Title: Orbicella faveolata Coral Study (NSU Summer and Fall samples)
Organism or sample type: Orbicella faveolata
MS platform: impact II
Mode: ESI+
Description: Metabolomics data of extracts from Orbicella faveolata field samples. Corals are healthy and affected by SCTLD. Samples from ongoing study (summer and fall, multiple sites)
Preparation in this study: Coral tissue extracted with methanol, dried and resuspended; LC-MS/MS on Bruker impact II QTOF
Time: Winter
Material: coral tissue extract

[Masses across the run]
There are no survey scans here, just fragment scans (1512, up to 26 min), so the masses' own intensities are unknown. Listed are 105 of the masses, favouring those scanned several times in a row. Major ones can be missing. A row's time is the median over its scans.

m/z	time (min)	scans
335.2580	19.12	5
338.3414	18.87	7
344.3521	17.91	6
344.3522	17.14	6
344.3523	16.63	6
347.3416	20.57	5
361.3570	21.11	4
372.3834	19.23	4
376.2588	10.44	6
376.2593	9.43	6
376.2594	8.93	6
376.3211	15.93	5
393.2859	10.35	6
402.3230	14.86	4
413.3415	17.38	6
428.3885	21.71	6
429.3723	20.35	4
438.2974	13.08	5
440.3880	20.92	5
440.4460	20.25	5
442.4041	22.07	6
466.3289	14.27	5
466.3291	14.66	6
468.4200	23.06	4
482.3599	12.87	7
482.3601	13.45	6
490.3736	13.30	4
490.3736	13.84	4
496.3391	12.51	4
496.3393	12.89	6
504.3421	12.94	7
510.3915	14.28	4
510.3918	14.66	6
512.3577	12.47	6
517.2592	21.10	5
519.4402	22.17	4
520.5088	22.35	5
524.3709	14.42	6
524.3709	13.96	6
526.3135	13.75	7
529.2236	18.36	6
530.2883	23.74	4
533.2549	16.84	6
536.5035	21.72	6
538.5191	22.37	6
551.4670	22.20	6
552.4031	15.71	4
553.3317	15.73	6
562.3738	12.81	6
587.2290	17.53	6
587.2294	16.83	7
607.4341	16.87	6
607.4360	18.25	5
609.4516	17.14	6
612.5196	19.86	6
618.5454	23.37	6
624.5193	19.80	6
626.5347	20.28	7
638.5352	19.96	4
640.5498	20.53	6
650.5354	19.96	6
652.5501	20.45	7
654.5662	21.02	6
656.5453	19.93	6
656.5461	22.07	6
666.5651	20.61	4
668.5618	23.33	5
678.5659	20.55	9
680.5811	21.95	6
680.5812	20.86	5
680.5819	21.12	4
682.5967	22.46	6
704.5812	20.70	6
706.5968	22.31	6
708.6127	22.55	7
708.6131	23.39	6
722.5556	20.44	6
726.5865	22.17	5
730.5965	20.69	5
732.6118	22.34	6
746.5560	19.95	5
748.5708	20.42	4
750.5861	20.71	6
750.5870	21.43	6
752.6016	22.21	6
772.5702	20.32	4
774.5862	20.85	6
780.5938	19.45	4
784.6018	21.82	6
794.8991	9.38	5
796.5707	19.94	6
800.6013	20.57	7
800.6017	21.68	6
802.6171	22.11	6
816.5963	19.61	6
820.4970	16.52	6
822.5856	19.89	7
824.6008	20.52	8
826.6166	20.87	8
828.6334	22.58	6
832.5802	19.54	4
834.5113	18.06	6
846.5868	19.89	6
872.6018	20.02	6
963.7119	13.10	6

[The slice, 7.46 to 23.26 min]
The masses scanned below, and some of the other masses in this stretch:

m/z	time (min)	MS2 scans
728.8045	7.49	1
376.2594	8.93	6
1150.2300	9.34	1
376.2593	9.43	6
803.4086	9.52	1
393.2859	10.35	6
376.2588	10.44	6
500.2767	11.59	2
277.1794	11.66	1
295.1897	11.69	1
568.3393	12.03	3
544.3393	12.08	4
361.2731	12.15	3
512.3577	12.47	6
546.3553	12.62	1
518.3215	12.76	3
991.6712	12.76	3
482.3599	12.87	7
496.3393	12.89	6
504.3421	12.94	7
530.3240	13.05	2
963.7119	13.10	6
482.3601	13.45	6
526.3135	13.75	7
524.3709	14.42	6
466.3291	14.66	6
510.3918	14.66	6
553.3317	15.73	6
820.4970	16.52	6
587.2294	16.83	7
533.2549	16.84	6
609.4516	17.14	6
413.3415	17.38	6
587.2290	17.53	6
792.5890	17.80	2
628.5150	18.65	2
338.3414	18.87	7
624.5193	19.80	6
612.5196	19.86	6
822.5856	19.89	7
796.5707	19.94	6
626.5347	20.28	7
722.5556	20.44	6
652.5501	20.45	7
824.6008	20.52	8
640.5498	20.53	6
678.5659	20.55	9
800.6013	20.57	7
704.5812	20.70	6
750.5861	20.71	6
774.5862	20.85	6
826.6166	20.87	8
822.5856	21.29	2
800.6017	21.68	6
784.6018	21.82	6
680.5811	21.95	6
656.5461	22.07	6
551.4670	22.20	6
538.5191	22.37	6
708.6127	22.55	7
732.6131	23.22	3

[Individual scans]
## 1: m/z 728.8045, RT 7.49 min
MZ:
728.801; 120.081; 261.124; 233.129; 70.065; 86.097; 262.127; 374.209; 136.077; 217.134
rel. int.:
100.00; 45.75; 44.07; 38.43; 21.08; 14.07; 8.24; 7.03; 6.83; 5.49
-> By mass alone: 120.081 C8H10N+, 86.097 C5H12N+, 70.065 C4H8N+.

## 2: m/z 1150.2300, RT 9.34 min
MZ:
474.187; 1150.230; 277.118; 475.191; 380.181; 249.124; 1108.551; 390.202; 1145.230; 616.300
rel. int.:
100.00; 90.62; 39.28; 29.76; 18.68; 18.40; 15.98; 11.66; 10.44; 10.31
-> Unassigned.

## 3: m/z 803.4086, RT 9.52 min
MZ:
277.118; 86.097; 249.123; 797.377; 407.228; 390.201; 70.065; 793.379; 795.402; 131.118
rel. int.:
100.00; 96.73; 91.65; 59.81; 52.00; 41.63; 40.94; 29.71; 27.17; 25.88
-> By mass alone: 131.118 C6H15N2O+, 86.097 C5H12N+, 70.065 C4H8N+.

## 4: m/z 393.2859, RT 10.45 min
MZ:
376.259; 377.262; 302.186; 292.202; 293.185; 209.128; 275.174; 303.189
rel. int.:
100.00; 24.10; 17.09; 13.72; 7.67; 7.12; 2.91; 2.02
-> Ion formula C21H37N4O3+; adduct and structure open.
Peak assignments:
  209.128: C11H17N2O2+
  292.202: C16H26N3O2+
  293.185: C16H25N2O3+
  376.259: C21H34N3O3+ loss of NH3

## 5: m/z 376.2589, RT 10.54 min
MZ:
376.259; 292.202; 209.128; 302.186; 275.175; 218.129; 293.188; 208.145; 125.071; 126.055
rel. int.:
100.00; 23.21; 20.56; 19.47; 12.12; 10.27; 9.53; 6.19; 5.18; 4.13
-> Ion formula C21H34N3O3+; adduct and structure open. Likely class: Benzene and substituted derivatives.
Peak assignments:
  125.071: C6H9N2O+
  126.055: C6H8NO2+
  208.145: C11H18N3O+
  209.128: C11H17N2O2+
  218.129: C12H16N3O+
  275.175: C16H23N2O2+
  292.202: C16H26N3O2+ loss of C5H8O
  293.188: C19H23N3+•
  302.186: C17H24N3O2+ loss of C4H10O
  376.259: C21H34N3O3+ precursor

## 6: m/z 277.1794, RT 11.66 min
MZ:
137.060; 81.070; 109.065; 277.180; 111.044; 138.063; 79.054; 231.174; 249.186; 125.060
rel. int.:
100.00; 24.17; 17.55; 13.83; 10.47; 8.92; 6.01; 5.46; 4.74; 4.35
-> Ion formula C17H25O3+; adduct and structure open.
Peak assignments:
  79.054: C6H7+
  81.070: C6H9+
  109.065: C7H9O+
  111.044: C6H7O2+
  125.060: C7H9O2+
  137.060: C8H9O2+
  231.174: C16H23O+ loss of CH2O2
  277.180: C17H25O3+ precursor

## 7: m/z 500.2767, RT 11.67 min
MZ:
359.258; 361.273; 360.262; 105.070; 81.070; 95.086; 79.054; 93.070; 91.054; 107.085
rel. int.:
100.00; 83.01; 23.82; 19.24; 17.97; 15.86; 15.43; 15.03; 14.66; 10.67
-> LPE 20:5, C25H42NO7P, [M+H]+; lysophosphatidylethanolamine by its class-specific fragments. The chain is known only by its carbons and double bonds.
Peak assignments:
  79.054: C6H7+
  81.070: C6H9+
  91.054: C7H7+
  93.070: C7H9+
  95.086: C7H11+
  105.070: C8H9+
  107.085: C8H11+
  359.258: C23H35O3+
  361.273: C23H37O3+

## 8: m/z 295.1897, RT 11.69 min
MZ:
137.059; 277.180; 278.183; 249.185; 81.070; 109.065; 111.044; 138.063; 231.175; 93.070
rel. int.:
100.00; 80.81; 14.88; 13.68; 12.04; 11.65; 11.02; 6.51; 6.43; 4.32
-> Ion C17H27O4+, likely [M+H]+ of C17H26O4; structure open.
Peak assignments:
  81.070: C6H9+
  93.070: C7H9+
  109.065: C7H9O+
  111.044: C6H7O2+
  137.059: C8H9O2+
  231.175: C16H23O+ loss of CH2O2 + H2O
  249.185: C16H25O2+ loss of CH2O2
  277.180: C17H25O3+ loss of H2O

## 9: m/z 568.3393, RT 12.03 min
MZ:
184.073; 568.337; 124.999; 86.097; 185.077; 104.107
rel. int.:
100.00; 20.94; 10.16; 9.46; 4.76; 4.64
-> LPC 22:6, C30H50NO7P, [M+H]+; lysophosphatidylcholine by its class-specific fragments. Double-bond position and branching are not determined.
Peak assignments:
  86.097: C5H12N+
  104.107: C5H14NO+
  124.999: C2H6O4P+
  184.073: C5H15NO4P+
  568.337: C30H51NO7P+ precursor

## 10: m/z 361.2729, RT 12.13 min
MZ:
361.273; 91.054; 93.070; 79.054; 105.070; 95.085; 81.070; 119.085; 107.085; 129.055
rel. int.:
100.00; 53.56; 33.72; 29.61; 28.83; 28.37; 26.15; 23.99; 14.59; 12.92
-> Ion formula C23H37O3+; adduct and structure open. Likely class: Fatty Acyls.
Peak assignments:
  79.054: C6H7+
  81.070: C6H9+
  91.054: C7H7+
  93.070: C7H9+
  95.085: C7H11+
  105.070: C8H9+
  107.085: C8H11+
  119.085: C9H11+
  129.055: C6H9O3+
  361.273: C23H37O3+ precursor

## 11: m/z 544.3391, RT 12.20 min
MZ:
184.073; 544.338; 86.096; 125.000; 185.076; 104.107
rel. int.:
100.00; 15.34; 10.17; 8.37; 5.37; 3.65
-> lysophosphatidylcholine; LPC 20:4; C28H50NO7P; [M+H]+.
Peak assignments:
  86.096: C5H12N+
  125.000: C2H6O4P+
  184.073: C5H15NO4P+
  544.338: C28H51NO7P+ precursor

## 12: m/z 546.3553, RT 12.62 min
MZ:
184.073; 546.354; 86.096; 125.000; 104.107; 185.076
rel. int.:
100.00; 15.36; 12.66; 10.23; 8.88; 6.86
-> Level 3: LPC 20:3 | C28H52NO7P | [M+H]+.
Peak assignments:
  86.096: C5H12N+
  104.107: C5H14NO+
  125.000: C2H6O4P+
  184.073: C5H15NO4P+
  546.354: C28H53NO7P+ precursor

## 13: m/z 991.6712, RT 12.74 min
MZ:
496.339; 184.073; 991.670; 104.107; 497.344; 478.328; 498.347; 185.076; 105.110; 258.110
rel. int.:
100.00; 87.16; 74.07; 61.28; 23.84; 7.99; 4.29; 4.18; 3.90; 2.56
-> Ion formula C48H101N2O14P2+; adduct and structure open. Likely class: Glycerophospholipids.
Peak assignments:
  104.107: C5H14NO+
  184.073: C5H15NO4P+
  478.328: C24H49NO6P+
  496.339: C24H51NO7P+
  991.670: C48H101N2O14P2+ precursor

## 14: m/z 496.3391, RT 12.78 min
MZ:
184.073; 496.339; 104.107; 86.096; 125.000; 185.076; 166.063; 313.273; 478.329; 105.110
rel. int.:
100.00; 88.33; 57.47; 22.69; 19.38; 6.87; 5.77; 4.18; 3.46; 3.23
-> [M+H]+ of LPC 16:0, C24H50NO7P (rule-based lipid annotation). The spectrum gives chain length, not branching or attachment site.
Peak assignments:
  86.096: C5H12N+
  104.107: C5H14NO+
  125.000: C2H6O4P+
  166.063: C5H13NO3P+
  184.073: C5H15NO4P+
  313.273: C19H37O3+
  496.339: C24H51NO7P+ precursor

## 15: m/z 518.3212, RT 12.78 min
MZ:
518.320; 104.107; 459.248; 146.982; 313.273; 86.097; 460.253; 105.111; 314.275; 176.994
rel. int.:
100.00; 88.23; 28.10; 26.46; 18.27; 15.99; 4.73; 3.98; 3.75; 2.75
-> Lipid LPC 16:0 (C24H50NO7P, [M+Na]+), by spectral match.
Peak assignments:
  86.097: C5H12N+
  104.107: C5H14NO+
  146.982: C2H5NaO4P+
  313.273: C19H37O3+
  459.248: C21H41NaO7P+ loss of C3H9N
  518.320: C24H50NNaO7P+ precursor

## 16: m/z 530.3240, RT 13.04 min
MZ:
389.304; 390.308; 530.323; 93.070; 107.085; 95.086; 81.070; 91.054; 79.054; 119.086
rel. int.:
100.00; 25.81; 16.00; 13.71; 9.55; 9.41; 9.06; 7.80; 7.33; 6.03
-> LPE 22:4, C27H48NO7P, [M+H]+; lysophosphatidylethanolamine by its class-specific fragments.
Peak assignments:
  79.054: C6H7+
  81.070: C6H9+
  91.054: C7H7+
  93.070: C7H9+
  95.086: C7H11+
  107.085: C8H11+
  119.086: C9H11+
  389.304: C25H41O3+
  530.323: C27H49NO7P+ precursor

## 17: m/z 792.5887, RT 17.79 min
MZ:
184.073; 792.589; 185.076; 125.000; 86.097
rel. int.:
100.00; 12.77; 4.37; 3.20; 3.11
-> Likely the lipid PC O-38:6 (C46H82NO7P, [M+H]+).
Peak assignments:
  184.073: C5H15NO4P+
  792.589: C46H83NO7P+ precursor

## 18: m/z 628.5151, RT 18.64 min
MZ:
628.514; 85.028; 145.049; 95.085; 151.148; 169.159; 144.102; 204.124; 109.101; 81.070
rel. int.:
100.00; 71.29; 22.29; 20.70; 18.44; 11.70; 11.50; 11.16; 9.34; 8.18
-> By mass alone: 169.159 C11H21O+, 151.148 C11H19+, 144.102 C7H14NO2+, 109.101 C8H13+, 95.085 C7H11+, 85.028 C4H5O2+, 81.070 C6H9+.

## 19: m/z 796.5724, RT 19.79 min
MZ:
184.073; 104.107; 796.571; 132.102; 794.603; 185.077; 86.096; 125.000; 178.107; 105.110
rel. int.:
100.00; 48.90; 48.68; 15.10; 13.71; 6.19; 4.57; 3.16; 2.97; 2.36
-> By mass alone: 132.102 C6H14NO2+, 104.107 C5H14NO+.

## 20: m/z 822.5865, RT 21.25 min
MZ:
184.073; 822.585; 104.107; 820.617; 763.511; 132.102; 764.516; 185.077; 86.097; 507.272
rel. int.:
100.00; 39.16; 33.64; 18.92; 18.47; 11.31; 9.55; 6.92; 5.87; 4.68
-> Precursor loses C3H9N to 763.511. By mass alone: 132.102 C6H14NO2+, 104.107 C5H14NO+, 86.097 C5H12N+.

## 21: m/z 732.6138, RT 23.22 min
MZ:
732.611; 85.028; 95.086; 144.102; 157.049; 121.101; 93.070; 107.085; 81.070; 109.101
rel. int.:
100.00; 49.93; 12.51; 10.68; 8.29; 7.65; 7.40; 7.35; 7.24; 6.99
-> Formula only (level 4): ion C45H82NO6+; adduct uncertain.
Peak assignments:
  81.070: C6H9+
  85.028: C4H5O2+
  93.070: C7H9+
  95.086: C7H11+
  107.085: C8H11+
  109.101: C8H13+
  121.101: C9H13+
  157.049: C7H9O4+
  732.611: C45H82NO6+ precursor

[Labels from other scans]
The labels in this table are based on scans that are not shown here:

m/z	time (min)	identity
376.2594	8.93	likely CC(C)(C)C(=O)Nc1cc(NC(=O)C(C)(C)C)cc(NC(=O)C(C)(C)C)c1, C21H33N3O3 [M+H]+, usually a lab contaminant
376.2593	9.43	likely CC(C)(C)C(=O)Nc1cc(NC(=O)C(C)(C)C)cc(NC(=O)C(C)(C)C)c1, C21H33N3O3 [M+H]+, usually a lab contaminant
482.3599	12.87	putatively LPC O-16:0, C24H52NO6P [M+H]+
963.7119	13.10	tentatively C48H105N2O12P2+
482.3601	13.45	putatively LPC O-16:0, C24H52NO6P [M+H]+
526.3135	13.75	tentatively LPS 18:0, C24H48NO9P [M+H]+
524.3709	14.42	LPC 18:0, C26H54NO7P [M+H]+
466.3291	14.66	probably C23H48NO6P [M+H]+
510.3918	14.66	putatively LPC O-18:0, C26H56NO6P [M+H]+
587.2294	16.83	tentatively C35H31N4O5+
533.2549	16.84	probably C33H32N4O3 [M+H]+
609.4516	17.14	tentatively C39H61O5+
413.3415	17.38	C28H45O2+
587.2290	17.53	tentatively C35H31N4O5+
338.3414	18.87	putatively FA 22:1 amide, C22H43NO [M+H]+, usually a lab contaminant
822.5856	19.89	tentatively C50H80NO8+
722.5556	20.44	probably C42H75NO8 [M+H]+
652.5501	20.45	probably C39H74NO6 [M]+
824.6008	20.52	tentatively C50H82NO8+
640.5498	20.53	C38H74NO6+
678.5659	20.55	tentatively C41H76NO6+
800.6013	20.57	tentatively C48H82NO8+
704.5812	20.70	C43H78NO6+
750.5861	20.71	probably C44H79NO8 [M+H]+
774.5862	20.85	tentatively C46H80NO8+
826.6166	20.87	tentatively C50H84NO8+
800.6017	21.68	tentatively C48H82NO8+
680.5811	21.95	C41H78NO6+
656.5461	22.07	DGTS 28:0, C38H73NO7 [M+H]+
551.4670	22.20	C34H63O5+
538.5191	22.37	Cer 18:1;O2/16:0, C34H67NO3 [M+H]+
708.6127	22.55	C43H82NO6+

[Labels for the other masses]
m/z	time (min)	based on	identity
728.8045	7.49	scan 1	not assigned
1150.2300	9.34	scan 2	not assigned
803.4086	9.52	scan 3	not assigned
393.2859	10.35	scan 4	C21H37N4O3+
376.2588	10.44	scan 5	C21H34N3O3+
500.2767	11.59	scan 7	LPE 20:5, C25H42NO7P [M+H]+
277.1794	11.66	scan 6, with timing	probably [M+H-H2O]+ of the molecule that gives 295.1897 (C17H26O4)
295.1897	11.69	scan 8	probably C17H26O4 [M+H]+
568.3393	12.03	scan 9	LPC 22:6, C30H50NO7P [M+H]+
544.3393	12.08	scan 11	LPC 20:4, C28H50NO7P [M+H]+
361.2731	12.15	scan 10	C23H37O3+
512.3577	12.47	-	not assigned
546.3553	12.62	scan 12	LPC 20:3, C28H52NO7P [M+H]+
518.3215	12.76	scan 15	putatively LPC 16:0, C24H50NO7P [M+Na]+
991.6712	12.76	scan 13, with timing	probably [2M+H]+ of the molecule that gives 518.3215 (putatively LPC 16:0)
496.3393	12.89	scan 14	LPC 16:0, C24H50NO7P [M+H]+
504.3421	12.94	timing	probably [M+Na]+ of the molecule that gives 482.3599 (putatively LPC O-16:0)
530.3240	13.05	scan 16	LPE 22:4, C27H48NO7P [M+H]+
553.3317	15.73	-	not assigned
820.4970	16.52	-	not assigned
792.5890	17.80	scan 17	likely PC O-38:6, C46H82NO7P [M+H]+
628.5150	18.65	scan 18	not assigned
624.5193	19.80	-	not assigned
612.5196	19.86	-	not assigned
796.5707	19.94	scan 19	not assigned
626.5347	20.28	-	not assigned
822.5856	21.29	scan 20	not assigned
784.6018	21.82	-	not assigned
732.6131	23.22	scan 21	C45H82NO6+

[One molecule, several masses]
- At 11.69 min, 2 masses probably come from one molecule, C17H26O4: 295.1897 [M+H]+ and 277.1794 [M+H-H2O]+.
- At 12.76 min, 2 masses probably come from one molecule, putatively LPC 16:0 (C24H50NO7P): 518.3215 [M+Na]+ and 991.6712 [2M+H]+.
- At 12.87 min, 2 masses probably come from one molecule, putatively LPC O-16:0 (C24H52NO6P): 482.3599 [M+H]+ and 504.3421 [M+Na]+.